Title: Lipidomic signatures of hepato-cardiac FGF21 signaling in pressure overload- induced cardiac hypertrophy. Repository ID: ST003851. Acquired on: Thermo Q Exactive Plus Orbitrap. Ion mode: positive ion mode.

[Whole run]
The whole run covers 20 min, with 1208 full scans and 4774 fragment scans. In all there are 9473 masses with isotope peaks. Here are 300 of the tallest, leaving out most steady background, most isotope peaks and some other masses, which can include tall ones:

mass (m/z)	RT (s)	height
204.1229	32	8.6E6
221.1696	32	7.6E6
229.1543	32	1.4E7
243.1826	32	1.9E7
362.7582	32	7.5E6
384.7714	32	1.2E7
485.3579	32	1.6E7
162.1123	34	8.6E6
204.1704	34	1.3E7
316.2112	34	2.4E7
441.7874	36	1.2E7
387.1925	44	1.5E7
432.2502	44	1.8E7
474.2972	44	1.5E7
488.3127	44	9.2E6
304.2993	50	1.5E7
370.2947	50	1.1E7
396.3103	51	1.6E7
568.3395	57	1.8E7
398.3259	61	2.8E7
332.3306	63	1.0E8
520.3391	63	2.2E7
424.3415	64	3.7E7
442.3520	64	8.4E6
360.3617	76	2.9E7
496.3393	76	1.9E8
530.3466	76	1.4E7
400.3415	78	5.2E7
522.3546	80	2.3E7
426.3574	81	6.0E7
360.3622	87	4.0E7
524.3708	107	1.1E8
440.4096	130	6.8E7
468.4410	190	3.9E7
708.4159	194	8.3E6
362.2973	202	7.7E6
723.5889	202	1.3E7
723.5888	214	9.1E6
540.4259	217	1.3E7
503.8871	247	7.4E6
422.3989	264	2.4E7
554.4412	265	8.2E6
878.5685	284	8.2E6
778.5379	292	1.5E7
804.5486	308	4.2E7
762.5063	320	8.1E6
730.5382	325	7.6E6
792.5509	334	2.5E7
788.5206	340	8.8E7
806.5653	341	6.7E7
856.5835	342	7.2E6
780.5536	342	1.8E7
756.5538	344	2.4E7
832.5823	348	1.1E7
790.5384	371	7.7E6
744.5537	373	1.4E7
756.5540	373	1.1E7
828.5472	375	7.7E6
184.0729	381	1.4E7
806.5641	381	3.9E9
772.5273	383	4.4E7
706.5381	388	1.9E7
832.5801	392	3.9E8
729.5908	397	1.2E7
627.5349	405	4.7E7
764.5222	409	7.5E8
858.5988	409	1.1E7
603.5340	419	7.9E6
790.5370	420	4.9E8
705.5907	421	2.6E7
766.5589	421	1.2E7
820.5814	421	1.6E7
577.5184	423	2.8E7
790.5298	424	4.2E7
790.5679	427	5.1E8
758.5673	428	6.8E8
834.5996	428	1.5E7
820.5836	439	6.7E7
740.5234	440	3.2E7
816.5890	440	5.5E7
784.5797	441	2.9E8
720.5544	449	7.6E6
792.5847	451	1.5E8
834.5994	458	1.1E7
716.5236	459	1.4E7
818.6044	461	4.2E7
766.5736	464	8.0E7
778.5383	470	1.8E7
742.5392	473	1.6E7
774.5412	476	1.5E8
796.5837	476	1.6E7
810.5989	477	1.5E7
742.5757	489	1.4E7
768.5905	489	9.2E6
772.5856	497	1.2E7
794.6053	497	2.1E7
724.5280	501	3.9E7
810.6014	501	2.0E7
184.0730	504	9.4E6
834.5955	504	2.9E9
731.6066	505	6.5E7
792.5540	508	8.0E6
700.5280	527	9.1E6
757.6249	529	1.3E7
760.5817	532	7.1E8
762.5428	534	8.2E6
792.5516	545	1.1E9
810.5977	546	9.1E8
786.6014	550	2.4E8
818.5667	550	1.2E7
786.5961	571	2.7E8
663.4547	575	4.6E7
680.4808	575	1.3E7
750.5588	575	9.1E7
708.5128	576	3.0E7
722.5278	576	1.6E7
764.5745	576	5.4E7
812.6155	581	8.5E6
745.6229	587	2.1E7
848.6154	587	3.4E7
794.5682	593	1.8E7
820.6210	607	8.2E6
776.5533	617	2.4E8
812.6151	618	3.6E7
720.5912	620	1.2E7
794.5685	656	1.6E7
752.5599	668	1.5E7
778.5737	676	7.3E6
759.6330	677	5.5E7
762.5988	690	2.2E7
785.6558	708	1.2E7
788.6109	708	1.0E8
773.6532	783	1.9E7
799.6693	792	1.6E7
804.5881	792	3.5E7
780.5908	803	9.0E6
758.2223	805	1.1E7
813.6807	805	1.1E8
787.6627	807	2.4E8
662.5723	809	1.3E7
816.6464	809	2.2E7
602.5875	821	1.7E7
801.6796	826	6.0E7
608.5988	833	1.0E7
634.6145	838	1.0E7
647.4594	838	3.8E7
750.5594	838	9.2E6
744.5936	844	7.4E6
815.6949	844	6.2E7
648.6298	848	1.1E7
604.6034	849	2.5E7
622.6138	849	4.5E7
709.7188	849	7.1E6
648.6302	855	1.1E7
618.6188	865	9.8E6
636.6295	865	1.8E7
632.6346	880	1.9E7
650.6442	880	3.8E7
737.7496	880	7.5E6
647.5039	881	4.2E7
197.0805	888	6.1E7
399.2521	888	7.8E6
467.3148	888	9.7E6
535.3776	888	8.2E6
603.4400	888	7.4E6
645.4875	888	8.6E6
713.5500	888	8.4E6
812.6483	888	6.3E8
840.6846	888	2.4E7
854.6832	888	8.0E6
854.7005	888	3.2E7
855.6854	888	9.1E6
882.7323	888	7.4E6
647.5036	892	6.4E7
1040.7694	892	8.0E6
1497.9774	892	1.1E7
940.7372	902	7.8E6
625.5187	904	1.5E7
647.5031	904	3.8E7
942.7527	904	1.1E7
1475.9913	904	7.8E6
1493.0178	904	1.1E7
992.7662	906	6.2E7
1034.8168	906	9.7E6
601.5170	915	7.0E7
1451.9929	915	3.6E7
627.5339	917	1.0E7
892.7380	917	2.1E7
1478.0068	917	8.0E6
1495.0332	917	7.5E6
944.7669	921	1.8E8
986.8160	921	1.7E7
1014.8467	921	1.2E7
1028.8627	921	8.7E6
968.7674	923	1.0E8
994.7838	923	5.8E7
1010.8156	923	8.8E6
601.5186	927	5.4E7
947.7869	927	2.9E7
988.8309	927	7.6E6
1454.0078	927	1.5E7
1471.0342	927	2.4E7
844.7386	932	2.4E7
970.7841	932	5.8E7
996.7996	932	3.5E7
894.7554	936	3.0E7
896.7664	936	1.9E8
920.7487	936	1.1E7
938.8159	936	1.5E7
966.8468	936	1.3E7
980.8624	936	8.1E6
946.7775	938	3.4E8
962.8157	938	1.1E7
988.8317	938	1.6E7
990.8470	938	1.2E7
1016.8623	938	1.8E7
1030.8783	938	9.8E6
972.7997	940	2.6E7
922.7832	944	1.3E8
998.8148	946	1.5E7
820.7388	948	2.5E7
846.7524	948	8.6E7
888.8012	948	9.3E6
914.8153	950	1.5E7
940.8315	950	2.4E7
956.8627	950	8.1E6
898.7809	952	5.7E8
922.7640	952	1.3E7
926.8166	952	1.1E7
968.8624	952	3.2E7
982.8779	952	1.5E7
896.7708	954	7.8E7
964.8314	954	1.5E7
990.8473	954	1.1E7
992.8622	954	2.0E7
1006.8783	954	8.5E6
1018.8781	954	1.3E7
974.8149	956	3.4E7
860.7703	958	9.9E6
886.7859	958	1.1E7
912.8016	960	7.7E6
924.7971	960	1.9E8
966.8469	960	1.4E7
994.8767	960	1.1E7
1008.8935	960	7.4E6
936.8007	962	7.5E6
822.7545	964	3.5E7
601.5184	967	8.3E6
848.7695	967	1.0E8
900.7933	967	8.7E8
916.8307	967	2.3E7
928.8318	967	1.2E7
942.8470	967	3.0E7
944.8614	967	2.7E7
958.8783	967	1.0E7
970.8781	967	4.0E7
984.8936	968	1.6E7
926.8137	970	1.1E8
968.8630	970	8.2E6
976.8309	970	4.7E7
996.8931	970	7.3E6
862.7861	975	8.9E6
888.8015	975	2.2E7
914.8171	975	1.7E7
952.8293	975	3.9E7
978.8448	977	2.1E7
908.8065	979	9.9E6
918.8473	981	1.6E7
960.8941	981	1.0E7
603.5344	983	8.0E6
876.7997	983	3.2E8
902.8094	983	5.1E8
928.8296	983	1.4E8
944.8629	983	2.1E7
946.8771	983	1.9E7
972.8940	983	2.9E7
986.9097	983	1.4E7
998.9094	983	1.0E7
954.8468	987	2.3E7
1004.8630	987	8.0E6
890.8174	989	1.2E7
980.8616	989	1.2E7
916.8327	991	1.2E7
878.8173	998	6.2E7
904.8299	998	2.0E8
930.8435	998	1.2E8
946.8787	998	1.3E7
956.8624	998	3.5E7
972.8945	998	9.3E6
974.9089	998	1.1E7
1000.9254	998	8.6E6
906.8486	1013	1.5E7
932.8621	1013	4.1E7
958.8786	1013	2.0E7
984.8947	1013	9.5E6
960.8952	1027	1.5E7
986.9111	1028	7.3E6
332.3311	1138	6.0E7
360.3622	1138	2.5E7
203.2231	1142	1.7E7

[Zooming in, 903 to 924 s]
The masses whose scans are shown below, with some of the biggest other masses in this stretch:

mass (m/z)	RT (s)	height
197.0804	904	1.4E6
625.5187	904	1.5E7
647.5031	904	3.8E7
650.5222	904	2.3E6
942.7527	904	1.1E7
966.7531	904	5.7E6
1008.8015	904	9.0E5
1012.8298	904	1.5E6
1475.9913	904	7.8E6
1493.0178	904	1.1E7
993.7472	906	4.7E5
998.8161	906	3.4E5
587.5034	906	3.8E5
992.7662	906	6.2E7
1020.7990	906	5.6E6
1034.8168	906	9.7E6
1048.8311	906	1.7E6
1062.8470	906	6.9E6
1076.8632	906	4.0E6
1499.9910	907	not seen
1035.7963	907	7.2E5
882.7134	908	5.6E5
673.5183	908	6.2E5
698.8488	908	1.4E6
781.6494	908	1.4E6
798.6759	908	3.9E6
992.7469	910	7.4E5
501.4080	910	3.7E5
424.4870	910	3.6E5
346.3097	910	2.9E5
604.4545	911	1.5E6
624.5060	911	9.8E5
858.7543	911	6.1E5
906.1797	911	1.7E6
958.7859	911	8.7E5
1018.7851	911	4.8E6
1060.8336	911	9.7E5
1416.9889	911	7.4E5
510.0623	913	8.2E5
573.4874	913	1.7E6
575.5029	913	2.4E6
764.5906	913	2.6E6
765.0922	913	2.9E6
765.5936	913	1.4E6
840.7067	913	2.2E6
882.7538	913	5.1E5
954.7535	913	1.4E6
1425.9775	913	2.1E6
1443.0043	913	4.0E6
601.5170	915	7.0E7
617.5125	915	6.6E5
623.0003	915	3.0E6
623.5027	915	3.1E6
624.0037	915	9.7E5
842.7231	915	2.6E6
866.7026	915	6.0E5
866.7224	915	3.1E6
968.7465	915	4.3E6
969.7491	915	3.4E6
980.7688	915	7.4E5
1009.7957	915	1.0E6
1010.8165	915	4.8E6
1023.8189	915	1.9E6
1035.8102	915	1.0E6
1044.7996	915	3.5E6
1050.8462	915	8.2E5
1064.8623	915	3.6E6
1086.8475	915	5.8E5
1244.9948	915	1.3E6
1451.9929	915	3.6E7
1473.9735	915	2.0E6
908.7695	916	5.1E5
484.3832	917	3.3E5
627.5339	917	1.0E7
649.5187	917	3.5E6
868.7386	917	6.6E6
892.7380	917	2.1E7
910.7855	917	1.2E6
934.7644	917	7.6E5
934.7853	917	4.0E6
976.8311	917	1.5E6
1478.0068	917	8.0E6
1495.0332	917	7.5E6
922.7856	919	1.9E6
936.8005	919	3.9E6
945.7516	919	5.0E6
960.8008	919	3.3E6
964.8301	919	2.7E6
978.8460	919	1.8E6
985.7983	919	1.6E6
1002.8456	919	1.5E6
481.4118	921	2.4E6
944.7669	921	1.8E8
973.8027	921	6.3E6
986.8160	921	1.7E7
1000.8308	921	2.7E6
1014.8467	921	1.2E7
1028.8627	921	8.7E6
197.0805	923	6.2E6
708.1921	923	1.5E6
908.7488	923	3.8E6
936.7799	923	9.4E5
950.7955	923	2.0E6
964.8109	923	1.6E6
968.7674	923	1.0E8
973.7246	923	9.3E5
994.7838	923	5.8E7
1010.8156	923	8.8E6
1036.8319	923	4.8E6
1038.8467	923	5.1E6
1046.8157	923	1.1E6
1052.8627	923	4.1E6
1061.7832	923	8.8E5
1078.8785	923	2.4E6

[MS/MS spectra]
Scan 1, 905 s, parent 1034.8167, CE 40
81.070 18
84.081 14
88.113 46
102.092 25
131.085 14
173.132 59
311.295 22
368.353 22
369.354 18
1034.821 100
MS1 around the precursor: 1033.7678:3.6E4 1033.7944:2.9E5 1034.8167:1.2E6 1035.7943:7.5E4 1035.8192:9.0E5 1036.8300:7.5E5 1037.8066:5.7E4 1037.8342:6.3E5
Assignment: Small ions: 88.113 C5H14N+, 84.081 C5H10N+, 81.070 C6H9+. Often a marker: 84.081 (lysine or pipecolate immonium); isomers are possible. No confident formula. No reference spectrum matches.

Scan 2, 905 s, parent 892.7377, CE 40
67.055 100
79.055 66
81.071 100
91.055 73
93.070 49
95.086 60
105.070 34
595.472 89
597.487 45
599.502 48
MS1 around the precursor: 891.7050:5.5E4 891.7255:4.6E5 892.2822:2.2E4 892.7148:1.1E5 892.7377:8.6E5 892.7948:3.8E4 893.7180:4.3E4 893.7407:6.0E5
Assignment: Ion formula C57H98NO6+; adduct and structure open. Likely class: Glycerolipids. A better scan would help confirm this.
Peaks:
  599.502 C39H67O4+
  597.487 C39H65O4+
  595.472 C39H63O4+
  105.070 C8H9+
  95.086 C7H11+
  93.070 C7H9+
  91.055 C7H7+
  81.071 C6H9+
  79.055 C6H7+
  67.055 C5H7+

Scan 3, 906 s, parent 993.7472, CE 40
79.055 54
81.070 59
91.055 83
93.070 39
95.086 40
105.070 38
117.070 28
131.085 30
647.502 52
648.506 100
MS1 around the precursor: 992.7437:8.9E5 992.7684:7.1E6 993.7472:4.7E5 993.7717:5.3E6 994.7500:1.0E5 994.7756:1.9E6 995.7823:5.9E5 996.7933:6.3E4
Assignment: Small ions: 131.085 C10H11+, 117.070 C9H9+, 105.070 C8H9+, 95.086 C7H11+, 93.070 C7H9+, 91.055 C7H7+, 81.070 C6H9+, 79.055 C6H7+. Often a marker: 91.055 (benzyl or tropylium); isomers are possible. No confident formula. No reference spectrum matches. The spectrum may be mixed.

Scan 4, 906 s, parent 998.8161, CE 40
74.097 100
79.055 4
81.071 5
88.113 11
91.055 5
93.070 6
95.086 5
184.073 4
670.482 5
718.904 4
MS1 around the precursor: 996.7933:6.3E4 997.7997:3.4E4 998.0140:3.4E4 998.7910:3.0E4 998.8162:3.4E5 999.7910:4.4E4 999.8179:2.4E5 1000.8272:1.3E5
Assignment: Small ions: 95.086 C7H11+, 93.070 C7H9+, 91.055 C7H7+, 88.113 C5H14N+, 74.097 C4H12N+. No confident formula. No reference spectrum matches.

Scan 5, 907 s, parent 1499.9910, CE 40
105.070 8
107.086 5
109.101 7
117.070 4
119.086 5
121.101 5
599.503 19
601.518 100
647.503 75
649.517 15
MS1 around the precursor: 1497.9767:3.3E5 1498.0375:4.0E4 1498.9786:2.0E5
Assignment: Tentative composition C85H143O17P2+. The selected precursor is its M+2 isotope peak.

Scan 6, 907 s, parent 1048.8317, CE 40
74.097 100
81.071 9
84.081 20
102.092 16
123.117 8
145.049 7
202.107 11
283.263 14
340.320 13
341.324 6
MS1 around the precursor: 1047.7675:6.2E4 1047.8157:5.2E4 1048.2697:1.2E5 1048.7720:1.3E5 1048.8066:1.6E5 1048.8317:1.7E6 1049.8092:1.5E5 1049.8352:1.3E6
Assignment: Small ions: 123.117 C9H15+, 84.081 C5H10N+, 81.071 C6H9+, 74.097 C4H12N+. Often a marker: 84.081 (lysine or pipecolate immonium); isomers are possible. No confident formula. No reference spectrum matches.

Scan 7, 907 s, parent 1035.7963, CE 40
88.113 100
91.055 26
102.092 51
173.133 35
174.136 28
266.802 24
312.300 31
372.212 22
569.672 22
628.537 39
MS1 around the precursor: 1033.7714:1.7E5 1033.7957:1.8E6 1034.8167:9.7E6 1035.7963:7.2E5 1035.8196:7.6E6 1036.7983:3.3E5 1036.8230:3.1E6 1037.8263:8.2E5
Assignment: Small ions: 173.133 C13H17+, 102.092 C5H12NO+, 91.055 C7H7+, 88.113 C5H14N+. Often a marker: 91.055 (benzyl or tropylium); isomers are possible. No confident formula. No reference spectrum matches. The spectrum may be mixed.

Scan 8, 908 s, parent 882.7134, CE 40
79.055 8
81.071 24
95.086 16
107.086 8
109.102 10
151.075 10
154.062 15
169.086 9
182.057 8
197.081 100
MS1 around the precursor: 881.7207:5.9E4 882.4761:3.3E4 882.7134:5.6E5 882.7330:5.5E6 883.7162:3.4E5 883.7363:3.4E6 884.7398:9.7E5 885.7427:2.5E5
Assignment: Small ions: 109.102 C8H13+, 107.086 C8H11+, 95.086 C7H11+, 81.071 C6H9+, 79.055 C6H7+. No confident formula. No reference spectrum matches. The spectrum may be mixed.

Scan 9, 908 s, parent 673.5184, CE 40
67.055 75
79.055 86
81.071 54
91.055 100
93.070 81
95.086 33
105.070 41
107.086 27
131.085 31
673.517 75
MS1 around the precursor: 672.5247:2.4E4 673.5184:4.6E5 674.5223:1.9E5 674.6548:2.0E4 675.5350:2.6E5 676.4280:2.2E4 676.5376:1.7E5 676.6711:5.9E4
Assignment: Tentative composition C45H69O4+.
Peaks:
  673.517 C45H69O4+ precursor
  131.085 C10H11+
  107.086 C8H11+
  105.070 C8H9+
  95.086 C7H11+
  93.070 C7H9+
  91.055 C7H7+
  81.071 C6H9+
  79.055 C6H7+
  67.055 C5H7+

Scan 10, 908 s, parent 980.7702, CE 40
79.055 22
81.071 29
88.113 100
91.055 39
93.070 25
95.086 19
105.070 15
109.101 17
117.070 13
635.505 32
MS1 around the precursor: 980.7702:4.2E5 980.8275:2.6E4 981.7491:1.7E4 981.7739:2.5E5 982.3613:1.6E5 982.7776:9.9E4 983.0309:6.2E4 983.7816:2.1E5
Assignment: Tentative composition C62H103NNaO6+. This ion alone may not settle the call.
Peaks:
  117.070 C9H9+
  109.101 C8H13+
  105.070 C8H9+
  95.086 C7H11+
  93.070 C7H9+
  91.055 C7H7+
  88.113 C5H14N+
  81.071 C6H9+
  79.055 C6H7+

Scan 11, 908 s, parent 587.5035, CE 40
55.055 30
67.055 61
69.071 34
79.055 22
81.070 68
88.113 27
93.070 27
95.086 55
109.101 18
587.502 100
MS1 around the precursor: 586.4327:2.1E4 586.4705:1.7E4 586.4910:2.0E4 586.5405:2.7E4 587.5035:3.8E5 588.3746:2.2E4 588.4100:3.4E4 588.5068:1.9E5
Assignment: Likely formula C38H68O5 ([M+H-H2O]+, ion C38H67O4+).
Peaks:
  587.502 C38H67O4+ precursor
  109.101 C8H13+
  95.086 C7H11+
  93.070 C7H9+
  81.070 C6H9+
  79.055 C6H7+
  69.071 C5H9+
  67.055 C5H7+
  55.055 C4H7+

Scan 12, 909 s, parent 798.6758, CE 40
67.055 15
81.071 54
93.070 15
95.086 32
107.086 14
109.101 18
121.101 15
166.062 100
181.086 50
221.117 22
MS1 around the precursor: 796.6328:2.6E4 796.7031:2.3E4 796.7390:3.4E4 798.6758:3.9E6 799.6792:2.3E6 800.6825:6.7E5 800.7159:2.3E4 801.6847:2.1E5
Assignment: Small ions: 121.101 C9H13+, 109.101 C8H13+, 107.086 C8H11+, 95.086 C7H11+, 93.070 C7H9+, 81.071 C6H9+, 67.055 C5H7+. No confident formula. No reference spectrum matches.

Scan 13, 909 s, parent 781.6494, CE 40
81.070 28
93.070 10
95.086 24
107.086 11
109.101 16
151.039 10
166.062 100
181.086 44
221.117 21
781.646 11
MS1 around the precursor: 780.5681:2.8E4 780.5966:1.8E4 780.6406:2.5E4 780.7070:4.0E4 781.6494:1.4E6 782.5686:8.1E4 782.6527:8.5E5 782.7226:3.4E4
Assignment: Small ions: 109.101 C8H13+, 107.086 C8H11+, 95.086 C7H11+, 93.070 C7H9+, 81.070 C6H9+. No confident formula. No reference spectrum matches.

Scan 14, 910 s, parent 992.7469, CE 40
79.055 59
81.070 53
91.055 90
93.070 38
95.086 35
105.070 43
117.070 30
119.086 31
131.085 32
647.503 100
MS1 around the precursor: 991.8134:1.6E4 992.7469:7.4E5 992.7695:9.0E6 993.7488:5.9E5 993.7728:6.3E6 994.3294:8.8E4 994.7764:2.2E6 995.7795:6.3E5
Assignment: Small ions: 131.085 C10H11+, 119.086 C9H11+, 117.070 C9H9+, 105.070 C8H9+, 95.086 C7H11+, 93.070 C7H9+, 91.055 C7H7+, 81.070 C6H9+, 79.055 C6H7+. Often a marker: 91.055 (benzyl or tropylium); isomers are possible. No confident formula. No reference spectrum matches. The spectrum may be mixed.

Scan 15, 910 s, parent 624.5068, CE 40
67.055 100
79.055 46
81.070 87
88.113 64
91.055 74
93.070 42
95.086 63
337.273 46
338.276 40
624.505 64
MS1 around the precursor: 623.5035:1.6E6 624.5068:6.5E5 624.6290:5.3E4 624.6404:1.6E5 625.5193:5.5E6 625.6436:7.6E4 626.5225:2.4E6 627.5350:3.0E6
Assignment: Tentative composition C41H67O4+.

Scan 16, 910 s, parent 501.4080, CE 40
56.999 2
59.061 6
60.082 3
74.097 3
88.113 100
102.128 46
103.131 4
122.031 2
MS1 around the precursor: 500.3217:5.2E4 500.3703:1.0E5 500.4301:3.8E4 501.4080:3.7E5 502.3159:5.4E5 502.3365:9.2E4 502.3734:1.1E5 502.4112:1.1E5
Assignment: Small ions: 102.128 C6H16N+, 88.113 C5H14N+, 59.061 C2H7N2+. Candidate ion formulas, none certain: C28H57N2O3S+ 0.33. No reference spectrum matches.

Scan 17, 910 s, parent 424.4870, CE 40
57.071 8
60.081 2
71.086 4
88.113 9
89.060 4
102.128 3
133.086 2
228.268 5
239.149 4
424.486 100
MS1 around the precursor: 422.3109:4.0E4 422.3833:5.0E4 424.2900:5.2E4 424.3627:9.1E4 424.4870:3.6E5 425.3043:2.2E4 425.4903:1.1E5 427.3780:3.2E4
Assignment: Small ions: 102.128 C6H16N+, 89.060 C4H9O2+, 88.113 C5H14N+, 71.086 C5H11+, 60.081 C3H10N+, 57.071 C4H9+. Often a marker: 89.060 (polyethylene glycol unit); isomers are possible. No confident formula. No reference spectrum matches.

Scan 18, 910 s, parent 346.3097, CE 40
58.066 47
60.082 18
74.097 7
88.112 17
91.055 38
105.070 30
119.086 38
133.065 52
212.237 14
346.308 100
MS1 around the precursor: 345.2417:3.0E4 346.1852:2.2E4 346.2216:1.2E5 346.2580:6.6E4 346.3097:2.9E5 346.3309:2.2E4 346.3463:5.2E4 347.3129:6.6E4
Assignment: Candidate ion formulas, none certain: C23H40NO+ 0.94. The first would be C23H39NO as [M+H]+. Assuming C23H40NO+: fragment formulas: 212.237 C14H30N+, 133.065 C9H9O+, 119.086 C9H11+, 105.070 C8H9+, 91.055 C7H7+, 88.112 C5H14N+, 74.097 C4H12N+, 60.082 C3H10N+, 58.066 C3H8N+. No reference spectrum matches. The spectrum may be mixed.

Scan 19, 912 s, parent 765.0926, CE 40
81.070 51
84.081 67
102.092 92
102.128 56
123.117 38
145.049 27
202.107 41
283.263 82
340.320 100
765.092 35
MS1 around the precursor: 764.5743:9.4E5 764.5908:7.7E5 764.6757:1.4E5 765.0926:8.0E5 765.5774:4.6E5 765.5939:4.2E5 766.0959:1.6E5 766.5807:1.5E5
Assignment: Small ions: 123.117 C9H15+, 102.128 C6H16N+, 84.081 C5H10N+, 81.070 C6H9+. Often a marker: 84.081 (lysine or pipecolate immonium); isomers are possible. No confident formula. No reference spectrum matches.

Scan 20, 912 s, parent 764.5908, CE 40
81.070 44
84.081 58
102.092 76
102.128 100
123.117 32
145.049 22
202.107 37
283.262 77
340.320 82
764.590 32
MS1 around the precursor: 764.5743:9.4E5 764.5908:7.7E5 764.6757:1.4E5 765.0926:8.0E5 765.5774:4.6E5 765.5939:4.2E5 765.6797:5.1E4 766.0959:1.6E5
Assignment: Small ions: 123.117 C9H15+, 102.128 C6H16N+, 84.081 C5H10N+, 81.070 C6H9+. Often a marker: 84.081 (lysine or pipecolate immonium); isomers are possible. No confident formula. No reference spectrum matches. The spectrum may be mixed.

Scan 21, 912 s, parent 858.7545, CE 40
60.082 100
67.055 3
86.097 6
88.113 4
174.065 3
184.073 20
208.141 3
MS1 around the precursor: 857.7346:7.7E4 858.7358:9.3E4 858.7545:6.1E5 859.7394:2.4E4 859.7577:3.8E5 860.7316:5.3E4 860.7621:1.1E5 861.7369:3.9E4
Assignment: Tentative composition C54H100NO6+. The call may need more than this one scan.

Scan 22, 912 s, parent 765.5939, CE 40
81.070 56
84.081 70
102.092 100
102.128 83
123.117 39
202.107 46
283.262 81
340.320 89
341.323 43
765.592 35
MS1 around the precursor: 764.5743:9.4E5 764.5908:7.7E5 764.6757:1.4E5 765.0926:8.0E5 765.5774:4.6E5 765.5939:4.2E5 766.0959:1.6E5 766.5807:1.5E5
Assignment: Small ions: 123.117 C9H15+, 102.128 C6H16N+, 84.081 C5H10N+, 81.070 C6H9+. Often a marker: 84.081 (lysine or pipecolate immonium); isomers are possible. No confident formula. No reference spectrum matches. The spectrum may be mixed.

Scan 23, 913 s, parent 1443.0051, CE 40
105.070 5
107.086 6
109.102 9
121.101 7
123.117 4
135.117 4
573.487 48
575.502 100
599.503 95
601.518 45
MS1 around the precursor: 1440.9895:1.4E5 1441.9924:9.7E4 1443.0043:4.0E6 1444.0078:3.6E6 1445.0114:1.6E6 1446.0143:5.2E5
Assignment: Tentative composition C79H146NO17P2+. Much of the strong signal is not assigned to this ion.

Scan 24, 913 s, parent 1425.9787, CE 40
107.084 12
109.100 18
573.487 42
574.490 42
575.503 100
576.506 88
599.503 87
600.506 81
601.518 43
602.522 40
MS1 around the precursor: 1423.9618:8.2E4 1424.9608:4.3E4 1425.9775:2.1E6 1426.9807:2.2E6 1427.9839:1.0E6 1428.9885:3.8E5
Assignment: Tentative composition C79H143O17P2+. Much of the strong signal is not assigned to this ion.

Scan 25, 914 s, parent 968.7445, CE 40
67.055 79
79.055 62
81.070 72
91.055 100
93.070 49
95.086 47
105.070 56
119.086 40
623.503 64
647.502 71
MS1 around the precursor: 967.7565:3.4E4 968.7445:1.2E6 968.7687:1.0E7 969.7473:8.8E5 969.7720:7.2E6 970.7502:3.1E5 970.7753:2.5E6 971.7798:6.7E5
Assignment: Small ions: 119.086 C9H11+, 105.070 C8H9+, 95.086 C7H11+, 93.070 C7H9+, 91.055 C7H7+, 81.070 C6H9+, 79.055 C6H7+, 67.055 C5H7+. Often a marker: 91.055 (benzyl or tropylium); isomers are possible. No confident formula. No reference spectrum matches. The spectrum may be mixed.

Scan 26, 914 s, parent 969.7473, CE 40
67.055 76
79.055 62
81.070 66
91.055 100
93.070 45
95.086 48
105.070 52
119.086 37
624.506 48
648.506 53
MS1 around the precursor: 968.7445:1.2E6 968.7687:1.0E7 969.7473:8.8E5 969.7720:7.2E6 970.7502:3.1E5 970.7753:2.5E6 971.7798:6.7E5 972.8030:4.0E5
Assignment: Small ions: 119.086 C9H11+, 105.070 C8H9+, 95.086 C7H11+, 93.070 C7H9+, 91.055 C7H7+, 81.070 C6H9+, 79.055 C6H7+, 67.055 C5H7+. Often a marker: 91.055 (benzyl or tropylium); isomers are possible. No confident formula. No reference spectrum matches. The spectrum may be mixed.

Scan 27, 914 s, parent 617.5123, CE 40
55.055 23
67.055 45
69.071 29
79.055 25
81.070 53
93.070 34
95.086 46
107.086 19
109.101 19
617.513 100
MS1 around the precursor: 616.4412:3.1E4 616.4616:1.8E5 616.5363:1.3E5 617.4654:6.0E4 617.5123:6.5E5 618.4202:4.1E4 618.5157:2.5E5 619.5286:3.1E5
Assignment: Tentative composition C39H69O5+.
Peaks:
  617.513 C39H69O5+ precursor
  109.101 C8H13+
  107.086 C8H11+
  95.086 C7H11+
  93.070 C7H9+
  81.070 C6H9+
  79.055 C6H7+
  69.071 C5H9+
  67.055 C5H7+
  55.055 C4H7+

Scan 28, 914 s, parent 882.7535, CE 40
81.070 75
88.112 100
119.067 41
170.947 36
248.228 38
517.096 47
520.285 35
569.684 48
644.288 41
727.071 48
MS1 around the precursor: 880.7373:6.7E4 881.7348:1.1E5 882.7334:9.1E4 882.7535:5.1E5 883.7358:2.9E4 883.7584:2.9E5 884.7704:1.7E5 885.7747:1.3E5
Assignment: Tentative composition C56H100NO6+. Much of the strong signal is not assigned to this ion.

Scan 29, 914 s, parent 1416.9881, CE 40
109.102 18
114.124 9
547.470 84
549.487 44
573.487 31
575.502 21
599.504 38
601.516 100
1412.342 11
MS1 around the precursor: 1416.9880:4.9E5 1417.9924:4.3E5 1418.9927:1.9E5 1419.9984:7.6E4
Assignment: Tentative composition C77H144NO17P2+. Much of the strong signal is not assigned to this ion.

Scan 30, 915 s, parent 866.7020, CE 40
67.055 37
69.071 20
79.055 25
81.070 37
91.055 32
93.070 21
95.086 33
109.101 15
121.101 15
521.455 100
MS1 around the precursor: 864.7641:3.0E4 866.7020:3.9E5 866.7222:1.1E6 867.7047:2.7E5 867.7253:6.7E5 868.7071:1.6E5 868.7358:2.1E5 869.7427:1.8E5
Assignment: Small ions: 121.101 C9H13+, 109.101 C8H13+, 95.086 C7H11+, 93.070 C7H9+, 91.055 C7H7+, 81.070 C6H9+, 79.055 C6H7+, 69.071 C5H9+, 67.055 C5H7+. Often a marker: 91.055 (benzyl or tropylium); isomers are possible. No confident formula. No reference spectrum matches. The spectrum may be mixed.

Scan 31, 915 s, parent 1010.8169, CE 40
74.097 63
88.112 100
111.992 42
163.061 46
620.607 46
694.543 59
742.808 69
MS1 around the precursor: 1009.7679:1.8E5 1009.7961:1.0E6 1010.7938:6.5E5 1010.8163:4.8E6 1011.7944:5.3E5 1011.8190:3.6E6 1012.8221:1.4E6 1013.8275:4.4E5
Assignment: Tentative composition C66H108NO6+. A better scan would help confirm this.
Peaks:
  694.543 C44H72NO5+
  163.061 C6H11O5+

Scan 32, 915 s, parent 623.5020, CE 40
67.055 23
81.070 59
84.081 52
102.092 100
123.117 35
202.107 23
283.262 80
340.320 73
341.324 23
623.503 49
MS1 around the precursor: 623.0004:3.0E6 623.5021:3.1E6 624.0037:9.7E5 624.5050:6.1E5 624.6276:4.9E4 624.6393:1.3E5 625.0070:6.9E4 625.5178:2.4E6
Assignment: Small ions: 123.117 C9H15+, 84.081 C5H10N+, 81.070 C6H9+, 67.055 C5H7+. Often a marker: 84.081 (lysine or pipecolate immonium); isomers are possible. No confident formula. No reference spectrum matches.

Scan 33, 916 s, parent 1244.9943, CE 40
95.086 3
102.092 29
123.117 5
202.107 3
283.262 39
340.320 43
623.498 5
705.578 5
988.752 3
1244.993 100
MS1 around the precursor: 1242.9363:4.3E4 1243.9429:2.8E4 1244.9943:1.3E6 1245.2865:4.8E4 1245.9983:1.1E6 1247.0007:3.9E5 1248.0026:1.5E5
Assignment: Small ions: 123.117 C9H15+, 95.086 C7H11+. No confident formula. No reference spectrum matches.

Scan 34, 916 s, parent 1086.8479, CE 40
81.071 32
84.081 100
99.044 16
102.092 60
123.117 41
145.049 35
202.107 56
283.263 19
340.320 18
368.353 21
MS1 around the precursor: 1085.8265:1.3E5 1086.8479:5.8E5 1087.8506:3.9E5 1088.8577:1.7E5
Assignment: Small ions: 123.117 C9H15+, 84.081 C5H10N+, 81.071 C6H9+. Often a marker: 84.081 (lysine or pipecolate immonium); isomers are possible. No confident formula. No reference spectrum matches.

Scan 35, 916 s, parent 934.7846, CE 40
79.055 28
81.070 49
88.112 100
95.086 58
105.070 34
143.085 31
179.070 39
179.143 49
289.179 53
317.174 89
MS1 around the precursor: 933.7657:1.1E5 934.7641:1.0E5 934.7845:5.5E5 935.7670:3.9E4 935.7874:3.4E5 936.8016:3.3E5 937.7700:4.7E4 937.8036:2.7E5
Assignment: Tentative composition C60H104NO6+. Likely class: Glycerolipids.
Peaks:
  317.174 C19H25O4+
  289.179 C18H25O3+
  179.143 C12H19O+
  179.070 C10H11O3+
  143.085 C11H11+
  105.070 C8H9+
  95.086 C7H11+
  81.070 C6H9+
  79.055 C6H7+

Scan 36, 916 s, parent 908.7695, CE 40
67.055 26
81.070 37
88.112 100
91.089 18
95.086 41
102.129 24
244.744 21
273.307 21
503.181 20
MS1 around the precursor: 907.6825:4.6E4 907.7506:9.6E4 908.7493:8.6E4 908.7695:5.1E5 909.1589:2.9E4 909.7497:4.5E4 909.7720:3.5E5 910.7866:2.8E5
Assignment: Tentative composition C58H102NO6+. Likely class: Glycerolipids.
Peaks:
  95.086 C7H11+
  81.070 C6H9+
  67.055 C5H7+

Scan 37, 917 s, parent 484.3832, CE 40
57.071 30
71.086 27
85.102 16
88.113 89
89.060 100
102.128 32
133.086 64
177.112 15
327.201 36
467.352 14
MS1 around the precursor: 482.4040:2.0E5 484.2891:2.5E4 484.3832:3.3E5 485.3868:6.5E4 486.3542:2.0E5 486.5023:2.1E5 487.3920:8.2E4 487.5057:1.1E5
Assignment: Tentative composition C24H54NO8+. Likely class: Organooxygen compounds.
Peaks:
  327.201 C14H31O8+
  177.112 C8H17O4+
  133.086 C6H13O3+
  89.060 C4H9O2+
  85.102 C6H13+
  71.086 C5H11+
  57.071 C4H9+

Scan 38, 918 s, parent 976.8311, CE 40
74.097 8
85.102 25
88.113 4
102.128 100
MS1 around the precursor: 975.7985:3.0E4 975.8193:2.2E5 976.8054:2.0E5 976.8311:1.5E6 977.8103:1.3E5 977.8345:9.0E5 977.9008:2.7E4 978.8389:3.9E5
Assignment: Tentative composition C63H110NO6+.
Peaks:
  85.102 C6H13+

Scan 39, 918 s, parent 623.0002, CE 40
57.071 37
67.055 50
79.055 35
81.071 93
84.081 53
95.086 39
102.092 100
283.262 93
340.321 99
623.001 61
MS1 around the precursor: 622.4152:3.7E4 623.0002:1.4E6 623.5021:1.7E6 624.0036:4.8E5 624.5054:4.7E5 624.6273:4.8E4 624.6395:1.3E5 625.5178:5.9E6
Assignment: Small ions: 95.086 C7H11+, 84.081 C5H10N+, 81.071 C6H9+, 79.055 C6H7+, 67.055 C5H7+, 57.071 C4H9+. Often a marker: 84.081 (lysine or pipecolate immonium); isomers are possible. No confident formula. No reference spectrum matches.

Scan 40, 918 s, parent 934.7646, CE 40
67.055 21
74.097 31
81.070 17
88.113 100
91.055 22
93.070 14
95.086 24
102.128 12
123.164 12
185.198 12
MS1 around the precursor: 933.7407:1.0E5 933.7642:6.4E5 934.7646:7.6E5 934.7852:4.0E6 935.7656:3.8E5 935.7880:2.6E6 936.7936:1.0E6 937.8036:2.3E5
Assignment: Tentative composition C60H102NO6+. The selected precursor is its M+2 isotope peak. The spectrum may be mixed.

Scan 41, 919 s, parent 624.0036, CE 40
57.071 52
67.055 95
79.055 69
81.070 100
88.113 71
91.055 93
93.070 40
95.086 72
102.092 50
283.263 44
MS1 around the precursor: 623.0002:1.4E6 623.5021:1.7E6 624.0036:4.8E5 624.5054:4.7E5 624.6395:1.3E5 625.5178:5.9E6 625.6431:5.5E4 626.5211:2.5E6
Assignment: Small ions: 102.092 C5H12NO+, 95.086 C7H11+, 93.070 C7H9+, 91.055 C7H7+, 88.113 C5H14N+, 81.070 C6H9+, 79.055 C6H7+, 67.055 C5H7+, 57.071 C4H9+. Often a marker: 91.055 (benzyl or tropylium); isomers are possible. No confident formula. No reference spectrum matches.

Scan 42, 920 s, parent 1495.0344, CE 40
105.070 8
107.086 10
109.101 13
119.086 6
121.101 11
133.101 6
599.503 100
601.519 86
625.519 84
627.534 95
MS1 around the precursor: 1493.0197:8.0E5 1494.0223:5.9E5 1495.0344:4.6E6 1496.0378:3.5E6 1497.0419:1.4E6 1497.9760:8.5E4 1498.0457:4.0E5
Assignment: Tentative composition C83H150NO17P2+. Much of the strong signal is not assigned to this ion.

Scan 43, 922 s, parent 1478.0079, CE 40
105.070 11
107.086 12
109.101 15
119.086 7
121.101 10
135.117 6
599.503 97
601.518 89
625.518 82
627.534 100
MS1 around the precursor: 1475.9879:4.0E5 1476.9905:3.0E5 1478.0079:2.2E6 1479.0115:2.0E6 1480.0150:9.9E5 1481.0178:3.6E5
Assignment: Ion formula C83H147O17P2+; adduct and structure open. Much of the strong signal is not assigned to this ion.

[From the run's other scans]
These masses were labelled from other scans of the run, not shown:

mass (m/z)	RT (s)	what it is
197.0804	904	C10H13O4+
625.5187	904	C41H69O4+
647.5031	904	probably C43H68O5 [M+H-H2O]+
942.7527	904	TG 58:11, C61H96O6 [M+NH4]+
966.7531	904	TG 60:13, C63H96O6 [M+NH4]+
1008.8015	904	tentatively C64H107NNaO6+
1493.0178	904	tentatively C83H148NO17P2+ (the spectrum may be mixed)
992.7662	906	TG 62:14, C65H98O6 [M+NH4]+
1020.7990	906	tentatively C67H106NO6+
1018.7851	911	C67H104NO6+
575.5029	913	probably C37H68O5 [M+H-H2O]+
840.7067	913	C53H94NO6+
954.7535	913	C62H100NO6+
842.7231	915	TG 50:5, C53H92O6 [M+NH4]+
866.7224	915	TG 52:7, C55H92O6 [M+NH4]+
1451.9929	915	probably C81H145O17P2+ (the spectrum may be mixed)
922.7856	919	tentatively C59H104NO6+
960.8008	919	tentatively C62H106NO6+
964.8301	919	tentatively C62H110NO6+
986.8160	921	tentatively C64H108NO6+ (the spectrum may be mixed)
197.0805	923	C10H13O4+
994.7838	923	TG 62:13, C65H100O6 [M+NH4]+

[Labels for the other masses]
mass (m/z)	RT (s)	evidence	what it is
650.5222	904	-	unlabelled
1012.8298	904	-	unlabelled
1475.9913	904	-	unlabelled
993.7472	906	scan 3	unlabelled
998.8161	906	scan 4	unlabelled
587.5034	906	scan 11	probably C38H68O5 [M+H-H2O]+
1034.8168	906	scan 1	unlabelled
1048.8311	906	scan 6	unlabelled
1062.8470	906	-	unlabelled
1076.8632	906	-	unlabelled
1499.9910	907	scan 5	perhaps an isotope peak of C85H143O17P2+ (not in the survey scan, so doubtful)
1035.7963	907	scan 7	unlabelled
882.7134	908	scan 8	unlabelled
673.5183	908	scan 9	tentatively C45H69O4+
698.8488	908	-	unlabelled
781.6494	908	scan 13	unlabelled
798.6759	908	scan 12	unlabelled
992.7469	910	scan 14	unlabelled
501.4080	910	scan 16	unlabelled
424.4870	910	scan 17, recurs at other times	unlabelled (perhaps background, or a peak's tail)
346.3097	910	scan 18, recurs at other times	unlabelled (perhaps background, or a peak's tail)
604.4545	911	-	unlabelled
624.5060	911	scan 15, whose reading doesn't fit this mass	unlabelled
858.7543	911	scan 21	tentatively C54H100NO6+
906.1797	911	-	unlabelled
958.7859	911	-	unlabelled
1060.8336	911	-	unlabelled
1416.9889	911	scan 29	tentatively C77H144NO17P2+ (the spectrum may be mixed)
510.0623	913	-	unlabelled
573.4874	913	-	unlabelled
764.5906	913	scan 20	unlabelled
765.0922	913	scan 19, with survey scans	probably an isotope peak of 764.5906
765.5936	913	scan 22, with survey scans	probably an isotope peak of 764.5906
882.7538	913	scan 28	tentatively C56H100NO6+ (the spectrum may be mixed)
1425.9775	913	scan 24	tentatively C79H143O17P2+ (the spectrum may be mixed)
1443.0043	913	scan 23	tentatively C79H146NO17P2+ (the spectrum may be mixed)
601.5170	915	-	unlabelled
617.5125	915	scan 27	tentatively C39H69O5+
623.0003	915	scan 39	unlabelled
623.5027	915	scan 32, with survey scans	probably an isotope peak of 623.0003
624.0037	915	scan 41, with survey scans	probably an isotope peak of 623.0003
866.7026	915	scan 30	unlabelled
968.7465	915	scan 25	unlabelled
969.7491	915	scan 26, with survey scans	probably an isotope peak of 968.7465
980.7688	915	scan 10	tentatively C62H103NNaO6+
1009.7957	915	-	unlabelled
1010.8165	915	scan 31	tentatively C66H108NO6+
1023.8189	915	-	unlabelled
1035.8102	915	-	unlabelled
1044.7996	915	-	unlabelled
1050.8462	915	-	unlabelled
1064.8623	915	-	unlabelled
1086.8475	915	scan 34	unlabelled
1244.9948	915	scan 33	unlabelled
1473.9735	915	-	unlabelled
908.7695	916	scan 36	tentatively C58H102NO6+
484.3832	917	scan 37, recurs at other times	tentatively C24H54NO8+ (perhaps background, or a peak's tail)
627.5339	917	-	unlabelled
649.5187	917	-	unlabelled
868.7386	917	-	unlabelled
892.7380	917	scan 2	probably C57H98NO6+
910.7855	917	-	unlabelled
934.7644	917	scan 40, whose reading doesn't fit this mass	unlabelled
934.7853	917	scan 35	tentatively C60H104NO6+
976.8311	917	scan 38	tentatively C63H110NO6+
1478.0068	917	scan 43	probably C83H147O17P2+ (the spectrum may be mixed)
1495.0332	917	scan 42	tentatively C83H150NO17P2+ (the spectrum may be mixed)
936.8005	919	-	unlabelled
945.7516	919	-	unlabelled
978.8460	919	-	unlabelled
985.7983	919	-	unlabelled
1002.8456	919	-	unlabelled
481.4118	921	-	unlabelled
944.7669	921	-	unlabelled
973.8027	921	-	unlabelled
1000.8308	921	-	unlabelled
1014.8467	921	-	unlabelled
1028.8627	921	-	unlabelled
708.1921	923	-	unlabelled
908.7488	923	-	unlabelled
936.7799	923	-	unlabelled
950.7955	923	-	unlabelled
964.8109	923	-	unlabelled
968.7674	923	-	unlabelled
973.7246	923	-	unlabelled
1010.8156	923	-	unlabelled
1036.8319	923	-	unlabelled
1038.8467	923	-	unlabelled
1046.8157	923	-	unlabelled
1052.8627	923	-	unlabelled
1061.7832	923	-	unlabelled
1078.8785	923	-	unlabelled